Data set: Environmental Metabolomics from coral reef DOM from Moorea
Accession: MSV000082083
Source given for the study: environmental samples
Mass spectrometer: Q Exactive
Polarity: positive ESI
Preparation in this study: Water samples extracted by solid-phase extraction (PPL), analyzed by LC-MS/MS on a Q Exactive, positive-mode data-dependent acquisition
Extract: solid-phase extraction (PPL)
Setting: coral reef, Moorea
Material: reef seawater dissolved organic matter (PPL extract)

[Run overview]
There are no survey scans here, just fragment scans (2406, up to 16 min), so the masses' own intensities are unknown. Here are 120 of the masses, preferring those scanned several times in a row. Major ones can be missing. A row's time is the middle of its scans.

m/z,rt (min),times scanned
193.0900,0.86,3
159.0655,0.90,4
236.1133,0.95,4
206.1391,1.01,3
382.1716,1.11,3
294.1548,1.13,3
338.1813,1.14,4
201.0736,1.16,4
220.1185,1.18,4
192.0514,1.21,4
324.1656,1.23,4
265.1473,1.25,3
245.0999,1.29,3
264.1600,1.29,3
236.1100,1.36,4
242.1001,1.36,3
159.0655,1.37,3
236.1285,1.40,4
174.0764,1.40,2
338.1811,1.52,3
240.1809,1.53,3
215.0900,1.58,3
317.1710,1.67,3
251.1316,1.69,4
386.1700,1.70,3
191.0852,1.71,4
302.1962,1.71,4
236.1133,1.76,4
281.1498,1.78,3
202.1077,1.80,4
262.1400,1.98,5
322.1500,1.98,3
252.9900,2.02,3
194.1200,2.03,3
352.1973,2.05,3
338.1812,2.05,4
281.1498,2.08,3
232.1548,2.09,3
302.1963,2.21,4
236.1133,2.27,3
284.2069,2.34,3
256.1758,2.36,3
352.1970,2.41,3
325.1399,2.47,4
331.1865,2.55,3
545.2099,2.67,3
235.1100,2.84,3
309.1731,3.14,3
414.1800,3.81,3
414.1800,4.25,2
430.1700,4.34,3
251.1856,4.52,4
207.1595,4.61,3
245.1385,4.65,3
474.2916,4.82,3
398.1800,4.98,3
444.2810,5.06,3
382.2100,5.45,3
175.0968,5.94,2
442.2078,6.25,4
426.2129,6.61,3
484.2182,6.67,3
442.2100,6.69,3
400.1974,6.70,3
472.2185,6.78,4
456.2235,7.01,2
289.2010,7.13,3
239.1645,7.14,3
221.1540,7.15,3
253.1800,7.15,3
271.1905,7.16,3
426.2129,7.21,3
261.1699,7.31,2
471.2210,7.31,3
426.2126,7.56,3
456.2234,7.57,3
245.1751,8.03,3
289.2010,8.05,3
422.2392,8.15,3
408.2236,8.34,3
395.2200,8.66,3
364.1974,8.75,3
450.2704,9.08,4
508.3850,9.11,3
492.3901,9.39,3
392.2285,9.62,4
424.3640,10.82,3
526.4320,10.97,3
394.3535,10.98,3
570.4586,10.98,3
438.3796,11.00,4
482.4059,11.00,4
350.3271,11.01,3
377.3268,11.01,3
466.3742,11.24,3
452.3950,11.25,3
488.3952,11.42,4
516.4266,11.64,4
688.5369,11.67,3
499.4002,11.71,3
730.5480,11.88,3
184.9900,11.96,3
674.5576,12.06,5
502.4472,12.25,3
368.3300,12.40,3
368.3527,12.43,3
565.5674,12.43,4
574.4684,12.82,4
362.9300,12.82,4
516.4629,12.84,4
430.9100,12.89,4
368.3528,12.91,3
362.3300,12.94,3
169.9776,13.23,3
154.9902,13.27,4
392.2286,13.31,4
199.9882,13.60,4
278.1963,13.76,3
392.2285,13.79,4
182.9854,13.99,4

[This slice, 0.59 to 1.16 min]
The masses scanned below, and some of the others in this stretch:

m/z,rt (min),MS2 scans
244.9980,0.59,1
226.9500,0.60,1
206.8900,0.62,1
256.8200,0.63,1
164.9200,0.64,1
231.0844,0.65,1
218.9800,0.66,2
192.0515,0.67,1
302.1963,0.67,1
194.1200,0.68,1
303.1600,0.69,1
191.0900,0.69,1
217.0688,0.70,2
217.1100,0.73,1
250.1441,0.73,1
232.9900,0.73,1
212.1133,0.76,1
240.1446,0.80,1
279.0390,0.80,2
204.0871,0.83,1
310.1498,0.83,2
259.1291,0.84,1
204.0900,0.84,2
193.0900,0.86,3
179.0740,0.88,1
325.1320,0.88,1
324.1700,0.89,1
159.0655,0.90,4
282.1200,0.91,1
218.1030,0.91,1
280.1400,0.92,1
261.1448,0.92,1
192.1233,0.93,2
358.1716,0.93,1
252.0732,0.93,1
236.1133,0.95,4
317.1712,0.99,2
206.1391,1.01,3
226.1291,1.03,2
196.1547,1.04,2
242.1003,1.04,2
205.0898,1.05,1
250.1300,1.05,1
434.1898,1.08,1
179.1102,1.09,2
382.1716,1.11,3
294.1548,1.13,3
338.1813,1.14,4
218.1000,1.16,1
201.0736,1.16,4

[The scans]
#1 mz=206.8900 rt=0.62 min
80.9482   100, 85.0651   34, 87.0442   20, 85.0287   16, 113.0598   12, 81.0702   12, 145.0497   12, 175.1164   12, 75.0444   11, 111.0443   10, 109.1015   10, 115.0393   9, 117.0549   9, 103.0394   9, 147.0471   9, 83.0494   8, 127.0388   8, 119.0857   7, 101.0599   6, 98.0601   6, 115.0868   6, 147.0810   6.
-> Unassigned.

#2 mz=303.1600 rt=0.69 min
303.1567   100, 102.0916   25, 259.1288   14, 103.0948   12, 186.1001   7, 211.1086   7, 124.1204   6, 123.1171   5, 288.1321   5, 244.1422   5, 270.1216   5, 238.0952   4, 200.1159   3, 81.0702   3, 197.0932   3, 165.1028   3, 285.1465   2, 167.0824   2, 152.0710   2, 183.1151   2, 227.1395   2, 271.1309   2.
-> Small ions: 167.0824 C8H11N2O2+, 165.1028 C9H13N2O+, 152.0710 C8H10NO2+, 123.1171 C9H15+, 102.0916 C5H12NO+, 81.0702 C6H9+.

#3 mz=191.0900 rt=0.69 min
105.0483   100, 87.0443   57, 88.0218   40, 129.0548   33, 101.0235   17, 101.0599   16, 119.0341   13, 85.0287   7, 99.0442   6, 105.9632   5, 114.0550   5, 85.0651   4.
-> Small ions: 129.0548 C6H9O3+, 119.0341 C4H7O4+, 101.0599 C5H9O2+, 101.0235 C4H5O3+, 99.0442 C5H7O2+, 87.0443 C4H7O2+, 85.0287 C4H5O2+.

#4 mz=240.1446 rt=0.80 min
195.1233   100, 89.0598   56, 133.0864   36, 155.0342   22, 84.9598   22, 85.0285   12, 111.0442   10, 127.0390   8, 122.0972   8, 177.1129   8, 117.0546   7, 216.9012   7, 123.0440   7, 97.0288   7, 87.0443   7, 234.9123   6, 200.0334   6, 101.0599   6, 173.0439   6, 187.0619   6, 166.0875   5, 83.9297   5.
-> The ion is C9H22NO6+. Estimated probability 0.96.
Peaks: 85.0285: C4H5O2+; 87.0443: C4H7O2+; 89.0598: C4H9O2+; 97.0288: C5H5O2+; 101.0599: C5H9O2+; 111.0442: C6H7O2+; 117.0546: C5H9O3+; 123.0440: C7H7O2+; 127.0390: C6H7O3+; 133.0864: C6H13O3+; 177.1129: C8H17O4+ loss of CH5NO2; 195.1233: C8H19O5+ loss of CH3NO

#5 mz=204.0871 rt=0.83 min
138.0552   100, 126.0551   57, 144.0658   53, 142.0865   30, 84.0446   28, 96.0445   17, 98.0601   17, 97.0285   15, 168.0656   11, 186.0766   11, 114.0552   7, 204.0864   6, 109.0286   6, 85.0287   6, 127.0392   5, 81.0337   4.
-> [M+H-H2O]+, C8H15NO6, CC(O)=NC1C(O)OC(CO)C(O)C1O, N-acetylglucosamine [level 2] Ambiguous: N-Acetyl-D-Mannosamine (CC(=O)NC(C=O)C(O)C(O)C(O)CO) fits too. (Organic oxygen compounds > Organooxygen compounds).
Peaks: 81.0337: C5H5O+; 84.0446: C4H6NO+; 96.0445: C5H6NO+; 97.0285: C5H5O2+; 98.0601: C5H8NO+; 109.0286: C6H5O2+; 114.0552: C5H8NO2+ loss of C3H6O3; 126.0551: C6H8NO2+ loss of C2H6O3; 127.0392: C6H7O3+ loss of C2H7NO2; 138.0552: C7H8NO2+; 144.0658: C6H10NO3+ loss of C2H4O2; 168.0656: C8H10NO3+ loss of 2 H2O; 186.0766: C8H12NO4+ loss of H2O; 204.0864: C8H14NO5+ precursor

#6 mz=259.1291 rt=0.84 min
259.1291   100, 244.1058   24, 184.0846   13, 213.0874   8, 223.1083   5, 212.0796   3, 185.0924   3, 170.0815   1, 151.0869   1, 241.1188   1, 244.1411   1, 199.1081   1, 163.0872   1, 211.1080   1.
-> Ion C11H19N2O5+, likely [M+H]+ of C11H18N2O5; structure open. Estimated probability 1.00.
Peaks: 151.0869: C8H11N2O+; 163.0872: C9H11N2O+; 170.0815: C8H12NO3+ loss of C3H7NO2; 184.0846: C8H12N2O3+•; 185.0924: C8H13N2O3+ loss of C3H6O2; 199.1081: C9H15N2O3+ loss of C2H4O2; 211.1080: C10H15N2O3+ loss of CH4O2; 212.0796: C9H12N2O4+•; 213.0874: C9H13N2O4+ loss of C2H6O; 223.1083: C11H15N2O3+ loss of 2 H2O; 241.1188: C11H17N2O4+ loss of H2O; 244.1058: C10H16N2O5+•; 259.1291: C11H19N2O5+ precursor
Chance of each structure for C11H18N2O5 [M+H]+: aplysiapalythine C, CN=C1CC(O)(CO)CC(NCC(=O)O)=C1OC: 29%; COC1=C(NC=C(O)CO)CC(O)(CO)CC1=N (in silico): 6%; not listed: 65%

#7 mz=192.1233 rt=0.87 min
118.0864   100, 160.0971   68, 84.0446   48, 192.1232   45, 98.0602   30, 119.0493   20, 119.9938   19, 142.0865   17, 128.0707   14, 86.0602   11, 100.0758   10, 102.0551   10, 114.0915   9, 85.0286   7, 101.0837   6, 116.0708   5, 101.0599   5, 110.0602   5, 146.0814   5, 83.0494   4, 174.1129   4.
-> The ion is C8H18NO4+. Estimated probability 1.00. Class: Organooxygen compounds.
Peaks: 83.0494: C5H7O+; 84.0446: C4H6NO+; 85.0286: C4H5O2+; 86.0602: C4H8NO+; 98.0602: C5H8NO+; 100.0758: C5H10NO+ loss of C3H8O3; 101.0599: C5H9O2+ loss of C3H9NO2; 102.0551: C4H8NO2+ loss of C4H10O2; 110.0602: C6H8NO+; 114.0915: C6H12NO+ loss of C2H6O3; 116.0708: C5H10NO2+ loss of C3H8O2; 118.0864: C5H12NO2+ loss of C3H6O2; 128.0707: C6H10NO2+; 142.0865: C7H12NO2+; 146.0814: C6H12NO3+ loss of C2H6O; 160.0971: C7H14NO3+ loss of CH4O; 174.1129: C8H16NO3+ loss of H2O; 192.1232: C8H18NO4+ precursor

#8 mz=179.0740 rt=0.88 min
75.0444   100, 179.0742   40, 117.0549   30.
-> Ion C7H15O3S+, likely [M]+ of C7H15O3S; structure open. Estimated probability 0.87.
Peaks: 75.0444: C3H7O2+; 117.0549: C5H9O3+ loss of C2H6S; 179.0742: C7H15O3S+ precursor
Chance of each structure for C7H15O3S [M]+: (4-carboxy-3-hydroxybutyl)-dimethylsulfanium, C[S+](C)CCC(O)CC(=O)O: 8%; COC(=O)CC(O)C[S+](C)C (in silico): 7%; COC(=O)C(O)CC[S+](C)C (in silico): 6%; not listed: 79%

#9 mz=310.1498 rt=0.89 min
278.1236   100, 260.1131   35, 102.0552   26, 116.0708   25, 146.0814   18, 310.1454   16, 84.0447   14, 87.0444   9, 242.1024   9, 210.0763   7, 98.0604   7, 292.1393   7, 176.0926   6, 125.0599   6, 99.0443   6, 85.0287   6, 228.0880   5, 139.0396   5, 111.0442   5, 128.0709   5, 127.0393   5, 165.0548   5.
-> The ion is C12H24NO8+. Estimated probability 1.00. Class: Organooxygen compounds.
Peaks: 84.0447: C4H6NO+; 85.0287: C4H5O2+; 87.0444: C4H7O2+; 98.0604: C5H8NO+; 99.0443: C5H7O2+; 102.0552: C4H8NO2+; 111.0442: C6H7O2+; 116.0708: C5H10NO2+; 125.0599: C7H9O2+; 127.0393: C6H7O3+; 128.0709: C6H10NO2+; 139.0396: C7H7O3+; 146.0814: C6H12NO3+; 165.0548: C9H9O3+; 176.0926: C7H14NO4+; 210.0763: C10H12NO4+; 228.0880: C10H14NO5+; 242.1024: C11H16NO5+; 260.1131: C11H18NO6+; 278.1236: C11H20NO7+ loss of CH4O; 292.1393: C12H22NO7+ loss of H2O

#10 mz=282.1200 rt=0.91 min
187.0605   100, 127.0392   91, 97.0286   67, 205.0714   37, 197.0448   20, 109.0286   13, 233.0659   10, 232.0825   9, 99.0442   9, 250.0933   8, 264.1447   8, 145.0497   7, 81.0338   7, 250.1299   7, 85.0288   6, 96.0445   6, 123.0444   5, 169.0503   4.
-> Ion C10H20NO8+, likely [M+NH4]+ of C10H16O8; structure open. Estimated probability 0.99.
Peaks: 81.0338: C5H5O+; 85.0288: C4H5O2+; 97.0286: C5H5O2+; 99.0442: C5H7O2+; 109.0286: C6H5O2+; 123.0444: C7H7O2+; 127.0392: C6H7O3+; 145.0497: C6H9O4+; 169.0503: C8H9O4+; 187.0605: C8H11O5+; 197.0448: C9H9O5+; 205.0714: C8H13O6+ loss of C2H7NO2; 232.0825: C9H14NO6+; 233.0659: C9H13O7+; 250.0933: C9H16NO7+ loss of CH4O

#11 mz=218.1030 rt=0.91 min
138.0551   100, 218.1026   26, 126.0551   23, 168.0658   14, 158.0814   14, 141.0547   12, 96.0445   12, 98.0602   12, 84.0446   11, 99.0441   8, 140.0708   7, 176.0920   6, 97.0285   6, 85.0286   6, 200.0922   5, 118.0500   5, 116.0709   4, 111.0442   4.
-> The ion is C9H16NO5+. Estimated probability 1.00. Class: Organooxygen compounds.
Peaks: 84.0446: C4H6NO+; 85.0286: C4H5O2+; 96.0445: C5H6NO+; 97.0285: C5H5O2+; 98.0602: C5H8NO+; 99.0441: C5H7O2+; 111.0442: C6H7O2+; 116.0709: C5H10NO2+; 118.0500: C4H8NO3+; 126.0551: C6H8NO2+ loss of C3H8O3; 138.0551: C7H8NO2+; 140.0708: C7H10NO2+ loss of C2H6O3; 141.0547: C7H9O3+ loss of C2H7NO2; 158.0814: C7H12NO3+ loss of C2H4O2; 168.0658: C8H10NO3+; 176.0920: C7H14NO4+ loss of C2H2O; 200.0922: C9H14NO4+ loss of H2O; 218.1026: C9H16NO5+ precursor

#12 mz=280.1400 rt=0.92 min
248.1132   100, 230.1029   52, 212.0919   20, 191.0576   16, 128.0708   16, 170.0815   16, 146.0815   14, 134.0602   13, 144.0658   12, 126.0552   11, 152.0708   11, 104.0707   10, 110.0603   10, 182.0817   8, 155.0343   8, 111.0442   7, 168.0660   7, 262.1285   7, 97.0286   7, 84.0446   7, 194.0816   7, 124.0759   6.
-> Ion C11H22NO7+, likely [M+H]+ of C11H21NO7; structure open. Estimated probability 0.97. Class: Organooxygen compounds.
Peaks: 84.0446: C4H6NO+; 97.0286: C5H5O2+; 104.0707: C4H10NO2+; 110.0603: C6H8NO+; 111.0442: C6H7O2+; 124.0759: C7H10NO+; 126.0552: C6H8NO2+; 128.0708: C6H10NO2+; 134.0602: C8H8NO+; 144.0658: C6H10NO3+; 146.0815: C6H12NO3+; 152.0708: C8H10NO2+; 168.0660: C8H10NO3+; 170.0815: C8H12NO3+; 182.0817: C9H12NO3+; 194.0816: C10H12NO3+; 212.0919: C10H14NO4+; 230.1029: C10H16NO5+; 248.1132: C10H18NO6+ loss of CH4O; 262.1285: C11H20NO6+ loss of H2O

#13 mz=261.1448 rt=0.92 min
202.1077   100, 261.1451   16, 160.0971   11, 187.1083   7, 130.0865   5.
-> Ion C11H21N2O5+, likely [M+H]+ of C11H20N2O5; structure open. Estimated probability 0.89.
Peaks: 130.0865: C6H12NO2+; 160.0971: C7H14NO3+; 187.1083: C8H15N2O3+ loss of C3H6O2; 202.1077: C9H16NO4+ loss of C2H5NO; 261.1451: C11H21N2O5+ precursor
Chance of each structure for C11H20N2O5 [M+H]+: pochonicine, CC(=O)NCC1C(O)C(O)C2C(O)CC(CO)N12: 44%; not listed: 56%

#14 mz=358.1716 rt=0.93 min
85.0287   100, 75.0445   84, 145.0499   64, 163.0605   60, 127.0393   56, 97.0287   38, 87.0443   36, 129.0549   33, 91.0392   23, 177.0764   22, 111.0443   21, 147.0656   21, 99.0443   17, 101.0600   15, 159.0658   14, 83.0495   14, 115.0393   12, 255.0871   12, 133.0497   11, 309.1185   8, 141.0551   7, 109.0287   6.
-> Ion C13H28NO10+, likely [M+NH4]+ of C13H24O10; structure open. Estimated probability 1.00. Class: Organooxygen compounds.
Peaks: 75.0445: C3H7O2+; 83.0495: C5H7O+; 85.0287: C4H5O2+; 87.0443: C4H7O2+; 91.0392: C3H7O3+; 97.0287: C5H5O2+; 99.0443: C5H7O2+; 101.0600: C5H9O2+; 109.0287: C6H5O2+; 111.0443: C6H7O2+; 115.0393: C5H7O3+; 127.0393: C6H7O3+; 129.0549: C6H9O3+; 133.0497: C5H9O4+; 141.0551: C7H9O3+; 145.0499: C6H9O4+; 147.0656: C6H11O4+; 159.0658: C7H11O4+; 163.0605: C6H11O5+; 177.0764: C7H13O5+; 255.0871: C12H15O6+; 309.1185: C12H21O9+

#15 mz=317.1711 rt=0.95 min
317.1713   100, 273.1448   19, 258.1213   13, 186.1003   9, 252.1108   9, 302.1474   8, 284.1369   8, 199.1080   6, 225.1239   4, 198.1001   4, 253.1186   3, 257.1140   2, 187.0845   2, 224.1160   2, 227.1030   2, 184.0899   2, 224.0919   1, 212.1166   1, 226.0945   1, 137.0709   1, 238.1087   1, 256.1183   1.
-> Ion C14H25N2O6+, likely [M+H]+ of C14H24N2O6; structure open. Estimated probability 0.99. Class: Carboxylic acids and derivatives.
Peaks: 137.0709: C7H9N2O+; 198.1001: C9H14N2O3+•; 199.1080: C9H15N2O3+; 224.0919: C11H14NO4+; 225.1239: C11H17N2O3+ loss of C3H8O3; 227.1030: C10H15N2O4+ loss of C4H10O2; 238.1087: C12H16NO4+; 252.1108: C12H16N2O4+•; 253.1186: C12H17N2O4+; 256.1183: C12H18NO5+ loss of C2H7NO; 257.1140: C11H17N2O5+ loss of C3H8O; 258.1213: C11H18N2O5+•; 273.1448: C12H21N2O5+ loss of C2H4O; 284.1369: C13H20N2O5+•; 302.1474: C13H22N2O6+•; 317.1713: C14H25N2O6+ precursor

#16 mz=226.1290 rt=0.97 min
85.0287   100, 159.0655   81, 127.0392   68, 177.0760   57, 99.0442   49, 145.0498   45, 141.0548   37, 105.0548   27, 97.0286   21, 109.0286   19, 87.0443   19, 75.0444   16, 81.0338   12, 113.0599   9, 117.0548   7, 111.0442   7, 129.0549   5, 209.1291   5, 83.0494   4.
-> Ion C8H20NO6+, likely [M+NH4]+ of C8H16O6; structure open. Estimated probability 1.00. Class: Organooxygen compounds.
Peaks: 75.0444: C3H7O2+; 81.0338: C5H5O+; 83.0494: C5H7O+; 85.0287: C4H5O2+; 87.0443: C4H7O2+; 97.0286: C5H5O2+; 99.0442: C5H7O2+; 105.0548: C4H9O3+; 109.0286: C6H5O2+; 111.0442: C6H7O2+; 113.0599: C6H9O2+; 117.0548: C5H9O3+; 127.0392: C6H7O3+; 129.0549: C6H9O3+; 141.0548: C7H9O3+; 145.0498: C6H9O4+; 159.0655: C7H11O4+; 177.0760: C7H13O5+

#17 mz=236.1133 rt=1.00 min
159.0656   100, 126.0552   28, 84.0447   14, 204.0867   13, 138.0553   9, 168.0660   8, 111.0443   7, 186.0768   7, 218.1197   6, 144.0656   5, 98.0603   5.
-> Ion C9H18NO6+, likely [M+H]+ of C9H17NO6; structure open. Estimated probability 0.89.
Peaks: 84.0447: C4H6NO+; 98.0603: C5H8NO+; 111.0443: C6H7O2+; 126.0552: C6H8NO2+; 138.0553: C7H8NO2+; 144.0656: C6H10NO3+ loss of C3H8O3; 159.0656: C7H11O4+ loss of C2H7NO2; 168.0660: C8H10NO3+; 186.0768: C8H12NO4+; 204.0867: C8H14NO5+ loss of CH4O

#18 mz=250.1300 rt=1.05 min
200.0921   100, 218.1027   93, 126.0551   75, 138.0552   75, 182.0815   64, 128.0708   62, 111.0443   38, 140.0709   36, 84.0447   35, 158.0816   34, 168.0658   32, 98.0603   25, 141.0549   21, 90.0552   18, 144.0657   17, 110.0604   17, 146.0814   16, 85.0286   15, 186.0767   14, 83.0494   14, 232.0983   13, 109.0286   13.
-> Ion C10H20NO6+, likely [M+H]+ of C10H19NO6; structure open. Estimated probability 0.92. Class: Organooxygen compounds.
Peaks: 83.0494: C5H7O+; 84.0447: C4H6NO+; 85.0286: C4H5O2+; 90.0552: C3H8NO2+; 98.0603: C5H8NO+; 109.0286: C6H5O2+; 110.0604: C6H8NO+; 111.0443: C6H7O2+; 126.0551: C6H8NO2+; 128.0708: C6H10NO2+; 138.0552: C7H8NO2+; 140.0709: C7H10NO2+; 141.0549: C7H9O3+; 144.0657: C6H10NO3+; 146.0814: C6H12NO3+; 158.0816: C7H12NO3+ loss of C3H8O3; 168.0658: C8H10NO3+; 182.0815: C9H12NO3+; 186.0767: C8H12NO4+; 200.0921: C9H14NO4+; 218.1027: C9H16NO5+ loss of CH4O

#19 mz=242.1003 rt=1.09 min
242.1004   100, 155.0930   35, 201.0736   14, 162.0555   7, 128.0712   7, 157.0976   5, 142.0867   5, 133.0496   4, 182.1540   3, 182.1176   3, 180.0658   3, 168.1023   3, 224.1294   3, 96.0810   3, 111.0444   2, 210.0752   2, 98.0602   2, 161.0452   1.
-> Ion formula probably C9H17NNaO5+. This scan alone may not settle the call.

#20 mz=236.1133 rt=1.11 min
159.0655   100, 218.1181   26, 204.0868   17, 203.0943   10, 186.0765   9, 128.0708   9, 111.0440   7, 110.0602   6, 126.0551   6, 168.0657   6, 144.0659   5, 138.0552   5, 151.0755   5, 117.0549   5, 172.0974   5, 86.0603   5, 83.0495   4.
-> Ion formula probably C9H18NO6+. Estimated probability 0.85.
Peaks: 83.0495: C5H7O+; 86.0603: C4H8NO+; 110.0602: C6H8NO+; 111.0440: C6H7O2+; 117.0549: C5H9O3+; 126.0551: C6H8NO2+; 128.0708: C6H10NO2+; 138.0552: C7H8NO2+; 144.0659: C6H10NO3+ loss of C3H8O3; 159.0655: C7H11O4+ loss of C2H7NO2; 168.0657: C8H10NO3+; 172.0974: C8H14NO3+ loss of CH2O2 + H2O; 186.0765: C8H12NO4+; 204.0868: C8H14NO5+ loss of CH4O
Chance of each structure for C9H14O6 [M+NH4]+: triacetin, CC(=O)OCC(COC(C)=O)OC(C)=O: 24%; not listed: 76%

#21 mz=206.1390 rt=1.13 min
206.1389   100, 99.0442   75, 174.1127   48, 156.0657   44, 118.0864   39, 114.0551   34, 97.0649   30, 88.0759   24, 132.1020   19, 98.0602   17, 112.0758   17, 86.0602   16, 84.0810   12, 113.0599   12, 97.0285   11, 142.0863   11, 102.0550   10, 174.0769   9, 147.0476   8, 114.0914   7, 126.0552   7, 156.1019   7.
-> The ion is C9H20NO4+. Estimated probability 0.94.
Peaks: 84.0810: C5H10N+; 86.0602: C4H8NO+; 88.0759: C4H10NO+; 97.0285: C5H5O2+; 97.0649: C6H9O+; 98.0602: C5H8NO+; 99.0442: C5H7O2+; 102.0550: C4H8NO2+; 112.0758: C6H10NO+; 113.0599: C6H9O2+; 114.0914: C6H12NO+ loss of C3H8O3; 118.0864: C5H12NO2+ loss of C4H8O2; 126.0552: C6H8NO2+; 132.1020: C6H14NO2+ loss of C3H6O2; 142.0863: C7H12NO2+; 156.1019: C8H14NO2+; 174.1127: C8H16NO3+ loss of CH4O; 206.1389: C9H20NO4+ precursor

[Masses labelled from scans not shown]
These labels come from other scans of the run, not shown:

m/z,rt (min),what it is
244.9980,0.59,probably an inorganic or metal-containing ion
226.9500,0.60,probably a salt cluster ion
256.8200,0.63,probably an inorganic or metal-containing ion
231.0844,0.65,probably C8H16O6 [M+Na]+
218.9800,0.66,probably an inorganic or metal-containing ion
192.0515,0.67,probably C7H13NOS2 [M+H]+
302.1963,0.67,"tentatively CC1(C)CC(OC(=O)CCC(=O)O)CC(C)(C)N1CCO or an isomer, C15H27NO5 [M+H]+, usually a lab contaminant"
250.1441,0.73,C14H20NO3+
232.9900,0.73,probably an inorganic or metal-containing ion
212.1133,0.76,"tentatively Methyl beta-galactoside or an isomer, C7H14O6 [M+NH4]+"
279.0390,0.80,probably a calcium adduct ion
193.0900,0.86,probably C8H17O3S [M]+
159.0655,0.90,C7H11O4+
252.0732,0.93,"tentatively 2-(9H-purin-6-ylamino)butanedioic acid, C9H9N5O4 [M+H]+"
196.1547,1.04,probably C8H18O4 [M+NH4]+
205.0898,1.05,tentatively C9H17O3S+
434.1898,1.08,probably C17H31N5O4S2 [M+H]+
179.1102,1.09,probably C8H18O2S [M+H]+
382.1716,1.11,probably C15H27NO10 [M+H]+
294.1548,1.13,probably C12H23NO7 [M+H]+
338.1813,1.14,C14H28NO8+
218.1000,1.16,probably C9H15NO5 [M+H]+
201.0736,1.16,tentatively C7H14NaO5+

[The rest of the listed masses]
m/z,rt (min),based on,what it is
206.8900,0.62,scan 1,no label
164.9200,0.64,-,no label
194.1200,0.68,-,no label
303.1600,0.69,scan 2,no label
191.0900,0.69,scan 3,no label
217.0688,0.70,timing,probably [M+Na]+ of the molecule that gives 212.1133 (tentatively Methyl beta-galactoside or an isomer)
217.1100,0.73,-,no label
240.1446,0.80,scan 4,C9H22NO6+
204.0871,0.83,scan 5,"putatively N-acetylglucosamine or an isomer, C8H15NO6 [M+H-H2O]+"
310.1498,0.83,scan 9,C12H24NO8+
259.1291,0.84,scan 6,probably C11H18N2O5 [M+H]+
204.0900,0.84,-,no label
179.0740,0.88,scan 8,probably C7H15O3S [M]+
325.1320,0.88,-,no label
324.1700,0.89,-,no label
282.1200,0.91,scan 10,probably C10H16O8 [M+NH4]+
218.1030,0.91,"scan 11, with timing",probably [M+H-H2O]+ of the molecule that gives 236.1133 (C9H17NO6)
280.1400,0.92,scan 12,probably C11H21NO7 [M+H]+
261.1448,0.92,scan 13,probably C11H20N2O5 [M+H]+
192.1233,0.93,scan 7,C8H18NO4+
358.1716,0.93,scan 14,probably C13H24O10 [M+NH4]+
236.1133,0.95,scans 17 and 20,probably C9H17NO6 [M+H]+
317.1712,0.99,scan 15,probably C14H24N2O6 [M+H]+
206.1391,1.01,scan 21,C9H20NO4+
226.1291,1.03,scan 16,probably C8H16O6 [M+NH4]+
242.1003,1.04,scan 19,tentatively C9H17NNaO5+
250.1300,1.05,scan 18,probably C10H19NO6 [M+H]+

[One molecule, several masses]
- At 0.76 min, 2 masses probably come from one molecule, tentatively Methyl beta-galactoside or an isomer (C7H14O6): 212.1133 [M+NH4]+ and 217.0688 [M+Na]+.
- At 0.95 min, 2 masses probably come from one molecule, C9H17NO6: 236.1133 [M+H]+ and 218.1030 [M+H-H2O]+.